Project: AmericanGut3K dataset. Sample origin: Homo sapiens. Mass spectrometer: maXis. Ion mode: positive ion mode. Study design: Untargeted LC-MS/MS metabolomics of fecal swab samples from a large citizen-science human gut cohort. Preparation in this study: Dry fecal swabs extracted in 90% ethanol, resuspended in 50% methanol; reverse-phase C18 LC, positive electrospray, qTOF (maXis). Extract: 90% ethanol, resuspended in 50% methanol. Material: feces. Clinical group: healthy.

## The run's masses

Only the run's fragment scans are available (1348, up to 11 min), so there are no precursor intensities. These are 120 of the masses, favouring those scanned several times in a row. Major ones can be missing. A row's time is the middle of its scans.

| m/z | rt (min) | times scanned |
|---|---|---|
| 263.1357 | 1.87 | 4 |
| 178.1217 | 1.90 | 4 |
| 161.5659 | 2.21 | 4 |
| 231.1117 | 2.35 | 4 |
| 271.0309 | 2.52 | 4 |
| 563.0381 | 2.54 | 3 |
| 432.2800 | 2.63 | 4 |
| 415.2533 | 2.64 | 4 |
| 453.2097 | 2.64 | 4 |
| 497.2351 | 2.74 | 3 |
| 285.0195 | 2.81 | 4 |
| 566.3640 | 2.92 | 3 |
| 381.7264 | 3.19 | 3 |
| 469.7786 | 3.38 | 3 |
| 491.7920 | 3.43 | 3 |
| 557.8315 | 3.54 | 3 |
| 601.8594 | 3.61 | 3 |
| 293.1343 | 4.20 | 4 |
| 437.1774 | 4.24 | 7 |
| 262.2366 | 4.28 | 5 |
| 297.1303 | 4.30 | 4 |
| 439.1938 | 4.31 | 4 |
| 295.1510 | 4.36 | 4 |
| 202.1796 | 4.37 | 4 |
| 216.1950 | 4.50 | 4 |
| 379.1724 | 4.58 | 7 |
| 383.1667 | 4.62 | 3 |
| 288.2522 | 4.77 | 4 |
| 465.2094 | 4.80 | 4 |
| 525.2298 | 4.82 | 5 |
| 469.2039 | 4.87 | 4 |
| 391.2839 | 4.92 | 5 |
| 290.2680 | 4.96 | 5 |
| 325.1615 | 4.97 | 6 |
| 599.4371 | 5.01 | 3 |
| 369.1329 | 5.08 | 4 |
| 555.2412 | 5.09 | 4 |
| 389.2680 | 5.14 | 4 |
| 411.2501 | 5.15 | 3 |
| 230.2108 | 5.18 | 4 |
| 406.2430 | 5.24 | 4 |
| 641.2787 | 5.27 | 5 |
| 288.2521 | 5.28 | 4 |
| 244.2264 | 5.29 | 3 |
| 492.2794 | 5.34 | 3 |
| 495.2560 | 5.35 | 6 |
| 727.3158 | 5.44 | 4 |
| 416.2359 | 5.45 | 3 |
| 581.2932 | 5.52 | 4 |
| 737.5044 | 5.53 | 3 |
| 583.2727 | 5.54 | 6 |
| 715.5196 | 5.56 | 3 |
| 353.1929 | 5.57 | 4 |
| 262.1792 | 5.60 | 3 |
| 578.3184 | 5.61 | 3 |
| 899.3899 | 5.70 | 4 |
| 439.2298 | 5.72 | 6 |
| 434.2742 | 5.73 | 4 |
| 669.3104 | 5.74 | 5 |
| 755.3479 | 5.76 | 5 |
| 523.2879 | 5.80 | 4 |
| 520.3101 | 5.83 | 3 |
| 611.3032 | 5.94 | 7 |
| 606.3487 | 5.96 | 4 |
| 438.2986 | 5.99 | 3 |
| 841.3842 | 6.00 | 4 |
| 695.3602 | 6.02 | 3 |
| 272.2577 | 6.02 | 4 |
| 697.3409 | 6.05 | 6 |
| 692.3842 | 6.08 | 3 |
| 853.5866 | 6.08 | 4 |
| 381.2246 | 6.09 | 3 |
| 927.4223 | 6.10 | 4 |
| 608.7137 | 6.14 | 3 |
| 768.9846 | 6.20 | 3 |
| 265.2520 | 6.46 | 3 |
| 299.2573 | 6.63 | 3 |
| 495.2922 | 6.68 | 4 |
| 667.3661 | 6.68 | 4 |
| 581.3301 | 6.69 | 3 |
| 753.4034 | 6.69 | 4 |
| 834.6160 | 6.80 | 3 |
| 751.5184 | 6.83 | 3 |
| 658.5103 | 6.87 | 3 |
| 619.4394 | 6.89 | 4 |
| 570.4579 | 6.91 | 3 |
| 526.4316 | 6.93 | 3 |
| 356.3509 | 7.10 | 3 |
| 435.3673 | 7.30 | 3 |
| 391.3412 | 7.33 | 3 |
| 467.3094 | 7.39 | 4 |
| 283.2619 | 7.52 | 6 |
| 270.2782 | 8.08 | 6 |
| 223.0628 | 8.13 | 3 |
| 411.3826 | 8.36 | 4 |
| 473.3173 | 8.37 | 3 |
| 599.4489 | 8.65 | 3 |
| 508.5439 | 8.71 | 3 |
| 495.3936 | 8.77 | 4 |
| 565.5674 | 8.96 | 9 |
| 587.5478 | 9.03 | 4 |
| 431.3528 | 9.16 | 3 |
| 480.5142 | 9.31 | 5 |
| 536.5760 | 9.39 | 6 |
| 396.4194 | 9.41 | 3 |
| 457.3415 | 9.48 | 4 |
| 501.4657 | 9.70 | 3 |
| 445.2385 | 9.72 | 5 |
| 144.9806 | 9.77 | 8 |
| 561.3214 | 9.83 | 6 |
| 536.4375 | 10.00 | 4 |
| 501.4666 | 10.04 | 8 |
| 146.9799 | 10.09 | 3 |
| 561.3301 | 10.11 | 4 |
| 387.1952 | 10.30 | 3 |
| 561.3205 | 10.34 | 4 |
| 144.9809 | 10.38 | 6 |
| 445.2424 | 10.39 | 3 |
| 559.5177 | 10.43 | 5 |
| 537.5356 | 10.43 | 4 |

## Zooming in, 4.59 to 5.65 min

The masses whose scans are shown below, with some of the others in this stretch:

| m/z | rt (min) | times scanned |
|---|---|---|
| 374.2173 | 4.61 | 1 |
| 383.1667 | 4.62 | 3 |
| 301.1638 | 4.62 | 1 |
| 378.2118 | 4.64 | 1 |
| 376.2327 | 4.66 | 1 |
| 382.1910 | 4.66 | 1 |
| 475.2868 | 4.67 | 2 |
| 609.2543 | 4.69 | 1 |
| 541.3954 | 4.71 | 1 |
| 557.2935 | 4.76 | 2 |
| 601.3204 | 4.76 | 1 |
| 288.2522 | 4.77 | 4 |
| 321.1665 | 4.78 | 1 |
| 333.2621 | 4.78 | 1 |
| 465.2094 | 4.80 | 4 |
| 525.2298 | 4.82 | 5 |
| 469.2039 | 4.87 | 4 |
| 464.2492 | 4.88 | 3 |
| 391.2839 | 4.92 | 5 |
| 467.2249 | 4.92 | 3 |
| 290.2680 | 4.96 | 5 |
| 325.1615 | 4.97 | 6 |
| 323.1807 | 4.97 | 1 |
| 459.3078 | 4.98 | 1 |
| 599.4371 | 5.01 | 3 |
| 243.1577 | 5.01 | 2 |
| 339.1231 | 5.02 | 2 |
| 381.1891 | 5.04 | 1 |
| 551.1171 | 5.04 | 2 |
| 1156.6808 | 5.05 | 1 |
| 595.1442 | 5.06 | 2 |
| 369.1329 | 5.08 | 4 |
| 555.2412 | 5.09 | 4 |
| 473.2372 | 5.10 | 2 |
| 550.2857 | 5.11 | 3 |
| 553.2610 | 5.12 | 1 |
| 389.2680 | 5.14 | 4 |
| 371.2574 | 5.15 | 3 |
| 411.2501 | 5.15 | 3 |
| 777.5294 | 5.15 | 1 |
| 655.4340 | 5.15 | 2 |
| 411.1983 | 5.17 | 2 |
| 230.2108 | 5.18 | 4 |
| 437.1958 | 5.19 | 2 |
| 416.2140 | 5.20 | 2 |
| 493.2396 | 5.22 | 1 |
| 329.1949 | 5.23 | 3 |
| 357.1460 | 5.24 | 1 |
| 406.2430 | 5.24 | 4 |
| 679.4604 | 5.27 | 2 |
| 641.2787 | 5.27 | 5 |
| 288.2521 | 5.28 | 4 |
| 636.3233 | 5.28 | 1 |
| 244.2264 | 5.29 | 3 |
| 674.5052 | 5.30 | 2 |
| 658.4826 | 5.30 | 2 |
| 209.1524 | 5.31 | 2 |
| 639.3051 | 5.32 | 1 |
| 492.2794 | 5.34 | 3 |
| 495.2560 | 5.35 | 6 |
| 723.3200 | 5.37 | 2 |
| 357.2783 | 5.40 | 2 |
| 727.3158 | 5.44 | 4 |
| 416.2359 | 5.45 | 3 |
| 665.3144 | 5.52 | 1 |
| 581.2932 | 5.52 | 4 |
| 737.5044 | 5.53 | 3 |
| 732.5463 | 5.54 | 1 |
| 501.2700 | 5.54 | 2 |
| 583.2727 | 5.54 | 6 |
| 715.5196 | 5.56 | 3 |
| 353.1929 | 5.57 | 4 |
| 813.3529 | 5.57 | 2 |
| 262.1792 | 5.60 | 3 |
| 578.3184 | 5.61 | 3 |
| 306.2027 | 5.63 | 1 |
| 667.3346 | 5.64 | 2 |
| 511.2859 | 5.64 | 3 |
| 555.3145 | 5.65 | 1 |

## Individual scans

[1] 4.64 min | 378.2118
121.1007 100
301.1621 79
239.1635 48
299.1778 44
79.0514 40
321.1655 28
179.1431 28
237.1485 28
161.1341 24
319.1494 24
C17H32NO8+; most likely C17H28O8 as [M+NH4]+. No structure assigned. Likely class: Carboxylic acids and derivatives. A better scan would help confirm this.
Peaks: m/z 121.1007 C9H13+; m/z 179.1431 C12H19O+; m/z 237.1485 C14H21O3+; m/z 239.1635 C14H23O3+; m/z 301.1621 C15H25O6+ loss of C2H7NO2
Candidates for C17H28O8 [M+NH4]+, with the chance of each: [5-acetyloxy-3,3-bis(2-acetyloxyethyl)pentyl] acetate, CC(=O)OCCC(CCOC(C)=O)(CCOC(C)=O)CCOC(C)=O 13%; 4,6,8-triacetyloxynonan-2-yl acetate, CC(=O)OC(C)CC(CC(CC(C)OC(C)=O)OC(C)=O)OC(C)=O 10%; [(2R,3R,4R,5S)-3,4,5-triacetyloxynonan-2-yl] acetate, CCCCC(OC(C)=O)C(OC(C)=O)C(OC(C)=O)C(C)OC(C)=O 5%; none of these 72%

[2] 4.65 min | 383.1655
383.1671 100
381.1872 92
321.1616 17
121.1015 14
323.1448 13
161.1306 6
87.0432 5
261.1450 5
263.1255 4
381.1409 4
Comes out with scan 1, and the two masses fit one molecule, C17H28O8, as [M+NH4]+ there and [M+Na]+ here. So this ion is probably C17H28NaO8+.

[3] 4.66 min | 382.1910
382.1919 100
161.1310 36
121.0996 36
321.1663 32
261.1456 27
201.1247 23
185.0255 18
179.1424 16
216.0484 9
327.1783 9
No confident match or formula.

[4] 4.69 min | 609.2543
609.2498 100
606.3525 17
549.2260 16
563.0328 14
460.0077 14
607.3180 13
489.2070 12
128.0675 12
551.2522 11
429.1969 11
Tentative composition C28H42NaO13+. A better scan would help confirm this.

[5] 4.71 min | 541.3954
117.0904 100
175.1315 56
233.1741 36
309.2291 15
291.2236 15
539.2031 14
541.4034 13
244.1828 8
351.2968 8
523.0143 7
[M+H]+ of C27H56O10, probably PPG (9), CC(O)COC(C)COC(C)COC(C)COC(C)COC(C)COC(C)COC(C)COC(C)CO. Likely class: Organooxygen compounds.
Peaks: m/z 117.0904 C6H13O2+; m/z 175.1315 C9H19O3+; m/z 233.1741 C12H25O4+
Candidates for C27H56O10 [M+H]+, with the chance of each: PPG (9), CC(O)COC(C)COC(C)COC(C)COC(C)COC(C)COC(C)COC(C)COC(C)CO 83%; none of these 17%

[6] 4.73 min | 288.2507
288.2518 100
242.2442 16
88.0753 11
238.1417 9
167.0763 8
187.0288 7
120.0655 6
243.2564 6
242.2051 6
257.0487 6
Losses from the precursor: CH2O2 to 242.2442. By mass alone: 88.0753 C4H10NO+.

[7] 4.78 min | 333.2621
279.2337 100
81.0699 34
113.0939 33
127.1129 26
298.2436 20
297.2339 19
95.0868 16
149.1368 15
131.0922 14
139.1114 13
Tentative composition C18H37O5+. A better scan would help confirm this.

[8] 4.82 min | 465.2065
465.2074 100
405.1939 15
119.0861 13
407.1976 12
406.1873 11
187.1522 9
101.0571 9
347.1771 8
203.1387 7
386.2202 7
Tentative composition C22H34NaO9+. A better scan would help confirm this.

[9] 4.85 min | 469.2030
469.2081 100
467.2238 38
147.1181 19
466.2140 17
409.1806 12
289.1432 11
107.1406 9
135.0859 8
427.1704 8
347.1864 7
Losses from the precursor: C2H4O2 to 409.1806.

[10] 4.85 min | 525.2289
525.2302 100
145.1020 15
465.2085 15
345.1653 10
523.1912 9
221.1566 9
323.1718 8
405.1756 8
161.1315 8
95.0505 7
Tentative composition C24H38NaO11+. A better scan would help confirm this.

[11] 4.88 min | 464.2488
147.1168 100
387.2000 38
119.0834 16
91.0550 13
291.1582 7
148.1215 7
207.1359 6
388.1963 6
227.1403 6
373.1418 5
Tentative composition C21H38NO10+.
Peaks: m/z 91.0550 C7H7+; m/z 147.1168 C11H15+; m/z 387.2000 C19H31O8+ loss of C2H7NO2; m/z 388.1963 C18H30NO8+ loss of C3H8O2

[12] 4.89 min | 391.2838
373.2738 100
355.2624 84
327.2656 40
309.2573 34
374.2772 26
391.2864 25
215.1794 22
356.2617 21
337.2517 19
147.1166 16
Formula C24H38O4, ion [M+H]+. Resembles 12-Ketolithocholic acid (CC(CCC(=O)O)C1CCC2C3CCC4CC(O)CCC4(C)C3CC(=O)C12C) but not peak for peak; possibly an isomer. (Steroids and steroid derivatives).
Peaks: m/z 147.1166 C11H15+; m/z 215.1794 C16H23+; m/z 309.2573 C23H33+; m/z 327.2656 C23H35O+ loss of CH2O2 + H2O; m/z 337.2517 C24H33O+ loss of 3 H2O; m/z 355.2624 C24H35O2+ loss of 2 H2O; m/z 373.2738 C24H37O3+ loss of H2O; m/z 391.2864 C24H39O4+ precursor

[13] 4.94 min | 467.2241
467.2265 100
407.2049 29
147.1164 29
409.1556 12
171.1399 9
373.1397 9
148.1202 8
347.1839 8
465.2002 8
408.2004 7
Tentative composition C22H36NaO9+. A better scan would help confirm this.

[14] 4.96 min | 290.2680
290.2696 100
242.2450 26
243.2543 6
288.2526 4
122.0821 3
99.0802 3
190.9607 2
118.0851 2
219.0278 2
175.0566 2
Tentative composition C16H36NO3+.

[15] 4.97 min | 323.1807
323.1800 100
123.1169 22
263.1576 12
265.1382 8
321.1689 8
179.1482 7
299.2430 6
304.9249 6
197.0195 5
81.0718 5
By mass alone: 123.1169 C9H15+.

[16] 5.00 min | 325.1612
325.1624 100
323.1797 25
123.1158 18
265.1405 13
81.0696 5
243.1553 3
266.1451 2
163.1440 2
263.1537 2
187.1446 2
C15H26NaO6+; most likely C15H26O6 as [M+Na]+. No structure assigned.
Peaks: m/z 81.0696 C6H9+; m/z 123.1158 C9H15+; m/z 243.1553 C11H24NaO4+ loss of C4H2O2; m/z 265.1405 C13H22NaO4+ loss of C2H4O2; m/z 325.1624 C15H26NaO6+ precursor
Candidates for C15H26O6 [M+Na]+, with the chance of each: 2,2-bis(acetyloxymethyl)heptyl acetate, CCCCCC(COC(C)=O)(COC(C)=O)COC(C)=O 8%; (3,6-diacetyloxy-2,4-dimethylheptyl) acetate, CC(=O)OCC(C)C(OC(C)=O)C(C)CC(C)OC(C)=O 8%; none of these 84%

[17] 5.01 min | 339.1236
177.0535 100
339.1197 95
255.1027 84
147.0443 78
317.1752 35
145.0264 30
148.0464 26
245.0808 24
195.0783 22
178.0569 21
[M+H]+ of C20H18O5; probably Demethoxycurcumin, COc1cc(C=CC(=O)CC(=O)C=Cc2ccc(O)cc2)ccc1O or a near isomer. Likely class: Diarylheptanoids.
Peaks: m/z 147.0443 C9H7O2+; m/z 177.0535 C10H9O3+; m/z 245.0808 C14H13O4+ loss of C6H6O; m/z 255.1027 C16H15O3+ loss of C4H4O2; m/z 339.1197 C20H19O5+ precursor
Candidates for C20H18O5 [M+H]+, with the chance of each: Demethoxycurcumin, COc1cc(C=CC(=O)CC(=O)C=Cc2ccc(O)cc2)ccc1O 25%; COc1cc(C=CC(=O)CC(=O)C=Cc2cccc(O)c2)ccc1O 15%; COc1ccc(C=CC(=O)CC(=O)C=Cc2cccc(O)c2)cc1O 8%; COc1ccc(O)cc1C=CC(=O)CC(=O)C=Cc1ccc(O)cc1 7%; COc1ccc(C=CC(=O)CC(=O)C=Cc2ccc(O)cc2)cc1O 7%; none of these 38%

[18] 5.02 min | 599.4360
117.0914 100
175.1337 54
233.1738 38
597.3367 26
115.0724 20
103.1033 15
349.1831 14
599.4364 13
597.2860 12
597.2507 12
Tentatively PPG (10), CC(O)COC(C)COC(C)COC(C)COC(C)COC(C)COC(C)COC(C)COC(C)COC(C)CO (C30H62O11, [M+H]+).

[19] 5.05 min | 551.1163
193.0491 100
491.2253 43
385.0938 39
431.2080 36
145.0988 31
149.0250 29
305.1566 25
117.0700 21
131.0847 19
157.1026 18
Tentative composition C28H23O12+. A better scan would help confirm this.

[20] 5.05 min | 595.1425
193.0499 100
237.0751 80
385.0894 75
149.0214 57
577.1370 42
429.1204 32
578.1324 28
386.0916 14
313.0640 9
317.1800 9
C30H27O13+; most likely C30H26O13 as [M+H]+. No structure assigned. A better scan would help confirm this.
Peaks: m/z 193.0499 C10H9O4+; m/z 237.0751 C12H13O5+; m/z 385.0894 C20H17O8+
Candidates for C30H26O13 [M+H]+, with the chance of each: O=C(O)c1ccc(C(=O)OCCOC(=O)c2ccc(C(=O)OCCOC(=O)c3ccc(C(=O)OCCO)cc3)cc2)cc1 35%; none of these 65%

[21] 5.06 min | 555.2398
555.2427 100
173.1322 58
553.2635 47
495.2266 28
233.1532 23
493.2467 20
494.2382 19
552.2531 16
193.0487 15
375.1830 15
Tentative composition C25H40NaO12+. A better scan would help confirm this.

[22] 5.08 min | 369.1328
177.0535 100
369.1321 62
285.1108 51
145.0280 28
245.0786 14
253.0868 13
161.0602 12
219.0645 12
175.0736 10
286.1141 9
C21H20O6, seen as [M+H]+. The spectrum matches curcumin, COc1cc(C=CC(=O)CC(=O)C=Cc2ccc(O)c(OC)c2)ccc1O (MSI level 2). Ambiguous: COc1cc(C=CC(=O)C=C(O)C=Cc2ccc(O)c(OC)c2)ccc1O fits too. (Diarylheptanoids).
Peaks: m/z 145.0280 C9H5O2+; m/z 161.0602 C10H9O2+; m/z 177.0535 C10H9O3+; m/z 219.0645 C12H11O4+; m/z 253.0868 C16H13O3+; m/z 285.1108 C17H17O4+ loss of C4H4O2; m/z 369.1321 C21H21O6+ precursor

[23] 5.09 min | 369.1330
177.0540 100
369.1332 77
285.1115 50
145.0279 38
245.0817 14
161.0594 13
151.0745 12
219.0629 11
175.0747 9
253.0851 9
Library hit: curcumin; C21H20O6; [M+H]+; C(=Cc1ccc(O)c(OC)c1)C(=O)CC(=O)C=Cc1ccc(O)c(OC)c1. The isomer COc1cc(C=CC(=O)C=C(O)C=Cc2ccc(O)c(OC)c2)ccc1O fits about as well. Class: Diarylheptanoids.
Peaks: m/z 145.0279 C9H5O2+; m/z 151.0745 C9H11O2+; m/z 161.0594 C10H9O2+; m/z 175.0747 C11H11O2+; m/z 177.0540 C10H9O3+; m/z 245.0817 C14H13O4+; m/z 253.0851 C16H13O3+; m/z 285.1115 C17H17O4+ loss of C4H4O2; m/z 369.1332 C21H21O6+ precursor

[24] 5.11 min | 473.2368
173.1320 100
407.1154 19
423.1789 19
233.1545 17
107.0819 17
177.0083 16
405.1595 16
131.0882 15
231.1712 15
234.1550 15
Tentative composition C23H37O10+. A better scan would help confirm this. Some main peaks are unassigned, so the spectrum may be mixed.

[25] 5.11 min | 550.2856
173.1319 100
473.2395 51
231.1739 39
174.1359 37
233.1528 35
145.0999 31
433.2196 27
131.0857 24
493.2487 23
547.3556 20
Tentative composition C25H44NO12+. A better scan would help confirm this.
Peaks: m/z 131.0857 C10H11+; m/z 145.0999 C11H13+; m/z 173.1319 C13H17+; m/z 231.1739 C16H23O+; m/z 233.1528 C15H21O2+; m/z 433.2196 C24H33O7+; m/z 473.2395 C23H37O10+ loss of C2H7NO2; m/z 493.2487 C22H39NO11+•

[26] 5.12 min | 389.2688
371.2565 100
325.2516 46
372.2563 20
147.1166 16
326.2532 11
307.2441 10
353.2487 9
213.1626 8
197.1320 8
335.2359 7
The ion is C24H37O4+. Likely class: Steroids and steroid derivatives.
Peaks: m/z 147.1166 C11H15+; m/z 197.1320 C15H17+; m/z 213.1626 C16H21+; m/z 325.2516 C23H33O+ loss of CH2O2 + H2O; m/z 335.2359 C24H31O+ loss of 3 H2O; m/z 353.2487 C24H33O2+ loss of 2 H2O; m/z 371.2565 C24H35O3+ loss of H2O

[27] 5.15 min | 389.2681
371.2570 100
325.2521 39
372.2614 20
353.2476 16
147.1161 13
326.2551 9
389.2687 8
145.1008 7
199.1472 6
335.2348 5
The ion is C24H37O4+. Likely class: Steroids and steroid derivatives.
Peaks: m/z 145.1008 C11H13+; m/z 147.1161 C11H15+; m/z 199.1472 C15H19+; m/z 325.2521 C23H33O+ loss of CH2O2 + H2O; m/z 335.2348 C24H31O+ loss of 3 H2O; m/z 353.2476 C24H33O2+ loss of 2 H2O; m/z 371.2570 C24H35O3+ loss of H2O; m/z 389.2687 C24H37O4+ precursor

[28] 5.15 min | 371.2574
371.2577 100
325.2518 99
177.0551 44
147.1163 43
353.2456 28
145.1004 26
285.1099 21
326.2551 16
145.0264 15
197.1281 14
The ion is C24H35O3+. Likely class: Steroids and steroid derivatives.
Peaks: m/z 145.1004 C11H13+; m/z 147.1163 C11H15+; m/z 177.0551 C10H9O3+; m/z 325.2518 C23H33O+ loss of CH2O2; m/z 353.2456 C24H33O2+ loss of H2O; m/z 371.2577 C24H35O3+ precursor

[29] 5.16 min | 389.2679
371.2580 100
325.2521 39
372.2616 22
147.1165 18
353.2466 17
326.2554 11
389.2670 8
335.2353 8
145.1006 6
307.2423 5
The ion is C24H37O4+. Likely class: Steroids and steroid derivatives.
Peaks: m/z 145.1006 C11H13+; m/z 147.1165 C11H15+; m/z 307.2423 C23H31+; m/z 325.2521 C23H33O+ loss of CH2O2 + H2O; m/z 335.2353 C24H31O+ loss of 3 H2O; m/z 353.2466 C24H33O2+ loss of 2 H2O; m/z 371.2580 C24H35O3+ loss of H2O; m/z 389.2670 C24H37O4+ precursor

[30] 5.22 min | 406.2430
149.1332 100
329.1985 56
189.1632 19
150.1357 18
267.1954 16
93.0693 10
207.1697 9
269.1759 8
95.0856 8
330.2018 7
C19H36NO8+; most likely C19H32O8 as [M+NH4]+. No structure assigned. Likely class: Carboxylic acids and derivatives.
Peaks: m/z 93.0693 C7H9+; m/z 95.0856 C7H11+; m/z 149.1332 C11H17+; m/z 189.1632 C14H21+; m/z 267.1954 C16H27O3+

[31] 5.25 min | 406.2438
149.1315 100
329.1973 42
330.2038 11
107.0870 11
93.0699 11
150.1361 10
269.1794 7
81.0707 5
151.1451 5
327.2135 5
C19H36NO8+; most likely C19H32O8 as [M+NH4]+. No structure assigned. Likely class: Carboxylic acids and derivatives.
Peaks: m/z 81.0707 C6H9+; m/z 93.0699 C7H9+; m/z 149.1315 C11H17+; m/z 329.1973 C17H29O6+ loss of C2H7NO2

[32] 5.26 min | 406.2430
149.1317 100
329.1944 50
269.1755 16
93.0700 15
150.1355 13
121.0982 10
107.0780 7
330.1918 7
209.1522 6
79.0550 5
C19H36NO8+; most likely C19H32O8 as [M+NH4]+. No structure assigned. Likely class: Carboxylic acids and derivatives.
Peaks: m/z 79.0550 C6H7+; m/z 93.0700 C7H9+; m/z 149.1317 C11H17+; m/z 209.1522 C13H21O2+; m/z 269.1755 C15H25O4+; m/z 329.1944 C17H29O6+ loss of C2H7NO2; m/z 330.1918 C16H28NO6+ loss of C3H8O2

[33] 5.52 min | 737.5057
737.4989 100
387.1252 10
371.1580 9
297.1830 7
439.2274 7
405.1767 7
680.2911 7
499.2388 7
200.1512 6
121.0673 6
Tentative composition C36H74NaO13+. Another ion of the same compound would help confirm this.

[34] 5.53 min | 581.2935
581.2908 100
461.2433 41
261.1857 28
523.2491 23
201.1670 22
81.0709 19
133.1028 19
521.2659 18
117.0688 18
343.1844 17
Tentative composition C30H45O11+. A better scan would help confirm this.

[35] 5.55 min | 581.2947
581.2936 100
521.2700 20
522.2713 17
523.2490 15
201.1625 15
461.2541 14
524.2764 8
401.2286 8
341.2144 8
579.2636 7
Tentative composition C30H45O11+. A better scan would help confirm this.

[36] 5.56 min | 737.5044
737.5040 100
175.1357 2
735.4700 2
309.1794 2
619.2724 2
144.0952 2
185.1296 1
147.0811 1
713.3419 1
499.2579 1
Tentative composition C36H74NaO13+. Another ion of the same compound would help confirm this.

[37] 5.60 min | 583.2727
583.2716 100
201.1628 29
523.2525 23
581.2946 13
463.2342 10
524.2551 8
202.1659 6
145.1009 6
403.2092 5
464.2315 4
Tentative composition C27H44NaO12+. A better scan would help confirm this.
Peaks: m/z 145.1009 C11H13+; m/z 201.1628 C15H21+; m/z 403.2092 C21H32NaO6+; m/z 463.2342 C25H35O8+; m/z 583.2716 C27H44NaO12+ precursor

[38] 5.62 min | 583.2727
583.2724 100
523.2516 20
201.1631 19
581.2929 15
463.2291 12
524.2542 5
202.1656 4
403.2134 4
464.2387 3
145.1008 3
Tentative composition C27H44NaO12+. A better scan would help confirm this.
Peaks: m/z 145.1008 C11H13+; m/z 201.1631 C15H21+; m/z 583.2724 C27H44NaO12+ precursor

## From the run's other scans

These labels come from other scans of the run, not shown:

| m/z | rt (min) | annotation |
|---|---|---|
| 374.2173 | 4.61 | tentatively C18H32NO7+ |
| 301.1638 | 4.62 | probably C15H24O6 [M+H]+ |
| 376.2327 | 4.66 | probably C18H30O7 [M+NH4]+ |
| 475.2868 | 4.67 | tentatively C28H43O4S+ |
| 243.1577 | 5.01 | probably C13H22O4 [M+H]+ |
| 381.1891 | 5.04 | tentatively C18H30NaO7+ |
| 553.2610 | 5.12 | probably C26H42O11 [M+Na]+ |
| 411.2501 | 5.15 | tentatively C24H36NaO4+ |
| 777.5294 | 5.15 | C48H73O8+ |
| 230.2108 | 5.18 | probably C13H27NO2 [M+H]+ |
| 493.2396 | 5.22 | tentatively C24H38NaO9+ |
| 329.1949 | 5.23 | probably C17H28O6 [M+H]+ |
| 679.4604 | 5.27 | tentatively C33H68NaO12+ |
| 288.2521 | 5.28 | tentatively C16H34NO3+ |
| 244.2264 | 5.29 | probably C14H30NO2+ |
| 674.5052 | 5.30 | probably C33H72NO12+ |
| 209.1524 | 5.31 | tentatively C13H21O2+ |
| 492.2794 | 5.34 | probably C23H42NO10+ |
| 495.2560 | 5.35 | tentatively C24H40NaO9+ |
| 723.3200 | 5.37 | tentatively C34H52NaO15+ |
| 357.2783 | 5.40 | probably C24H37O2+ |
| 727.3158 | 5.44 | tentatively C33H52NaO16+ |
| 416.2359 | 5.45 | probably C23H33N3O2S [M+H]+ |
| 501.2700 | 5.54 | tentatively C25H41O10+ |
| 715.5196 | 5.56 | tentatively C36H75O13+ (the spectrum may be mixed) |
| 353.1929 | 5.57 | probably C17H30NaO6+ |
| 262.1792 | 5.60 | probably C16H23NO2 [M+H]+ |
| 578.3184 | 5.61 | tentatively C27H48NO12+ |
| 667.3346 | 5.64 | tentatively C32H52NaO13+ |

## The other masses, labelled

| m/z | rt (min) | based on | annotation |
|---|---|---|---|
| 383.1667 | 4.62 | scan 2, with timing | probably [M+Na]+ of the molecule that gives 378.2118 (C17H28O8) |
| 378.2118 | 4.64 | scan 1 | probably C17H28O8 [M+NH4]+ |
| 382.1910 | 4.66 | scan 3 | unlabelled |
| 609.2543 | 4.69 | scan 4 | tentatively C28H42NaO13+ |
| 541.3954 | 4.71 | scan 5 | likely PPG (9), C27H56O10 [M+H]+, usually a lab contaminant |
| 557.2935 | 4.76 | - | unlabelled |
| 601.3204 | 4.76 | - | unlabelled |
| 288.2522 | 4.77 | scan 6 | unlabelled |
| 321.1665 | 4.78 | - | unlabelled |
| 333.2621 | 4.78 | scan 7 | tentatively C18H37O5+ |
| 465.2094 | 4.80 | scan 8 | tentatively C22H34NaO9+ |
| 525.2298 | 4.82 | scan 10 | tentatively C24H38NaO11+ |
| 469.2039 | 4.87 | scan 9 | unlabelled |
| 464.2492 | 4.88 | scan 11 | tentatively C21H38NO10+ |
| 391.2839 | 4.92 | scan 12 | tentatively 12-Ketolithocholic acid or an isomer, C24H38O4 [M+H]+ |
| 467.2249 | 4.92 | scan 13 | tentatively C22H36NaO9+ |
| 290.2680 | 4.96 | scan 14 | tentatively C16H36NO3+ |
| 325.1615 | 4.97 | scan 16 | probably C15H26O6 [M+Na]+ |
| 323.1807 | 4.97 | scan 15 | unlabelled |
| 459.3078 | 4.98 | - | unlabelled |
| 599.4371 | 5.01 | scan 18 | tentatively PPG (10), C30H62O11 [M+H]+, usually a lab contaminant |
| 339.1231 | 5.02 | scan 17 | likely Demethoxycurcumin or an isomer, C20H18O5 [M+H]+ |
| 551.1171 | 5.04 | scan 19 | tentatively C28H23O12+ |
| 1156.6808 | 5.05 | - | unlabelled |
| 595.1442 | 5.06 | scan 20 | probably C30H26O13 [M+H]+ |
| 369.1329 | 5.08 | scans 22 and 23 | putatively curcumin or an isomer, C21H20O6 [M+H]+ |
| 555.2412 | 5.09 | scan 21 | tentatively C25H40NaO12+ |
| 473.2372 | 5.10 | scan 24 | tentatively C23H37O10+ (the spectrum may be mixed) |
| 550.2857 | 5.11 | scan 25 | tentatively C25H44NO12+ |
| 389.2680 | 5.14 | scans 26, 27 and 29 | C24H37O4+ |
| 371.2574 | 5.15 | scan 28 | C24H35O3+ |
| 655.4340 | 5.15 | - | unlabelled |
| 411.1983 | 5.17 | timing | probably [M+Na]+ of the molecule that gives 406.2430 (C19H32O8) |
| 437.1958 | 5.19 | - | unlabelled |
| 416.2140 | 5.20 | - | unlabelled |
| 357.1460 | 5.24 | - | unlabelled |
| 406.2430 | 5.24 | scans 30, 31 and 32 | probably C19H32O8 [M+NH4]+ |
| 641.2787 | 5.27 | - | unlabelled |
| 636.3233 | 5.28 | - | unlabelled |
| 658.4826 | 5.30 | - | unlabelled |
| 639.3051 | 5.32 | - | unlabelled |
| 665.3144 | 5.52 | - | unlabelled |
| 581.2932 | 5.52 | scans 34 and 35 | tentatively C30H45O11+ |
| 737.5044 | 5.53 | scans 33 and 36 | tentatively C36H74NaO13+ |
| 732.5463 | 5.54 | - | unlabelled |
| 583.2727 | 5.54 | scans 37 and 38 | tentatively C27H44NaO12+ |
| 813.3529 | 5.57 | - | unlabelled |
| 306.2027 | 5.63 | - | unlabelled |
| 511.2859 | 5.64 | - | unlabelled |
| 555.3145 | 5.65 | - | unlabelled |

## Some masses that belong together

- At 4.64 min, 2 masses probably come from one molecule, C17H28O8: 378.2118 [M+NH4]+ and 383.1667 [M+Na]+.
- At 5.24 min, 2 masses probably come from one molecule, C19H32O8: 406.2430 [M+NH4]+ and 411.1983 [M+Na]+.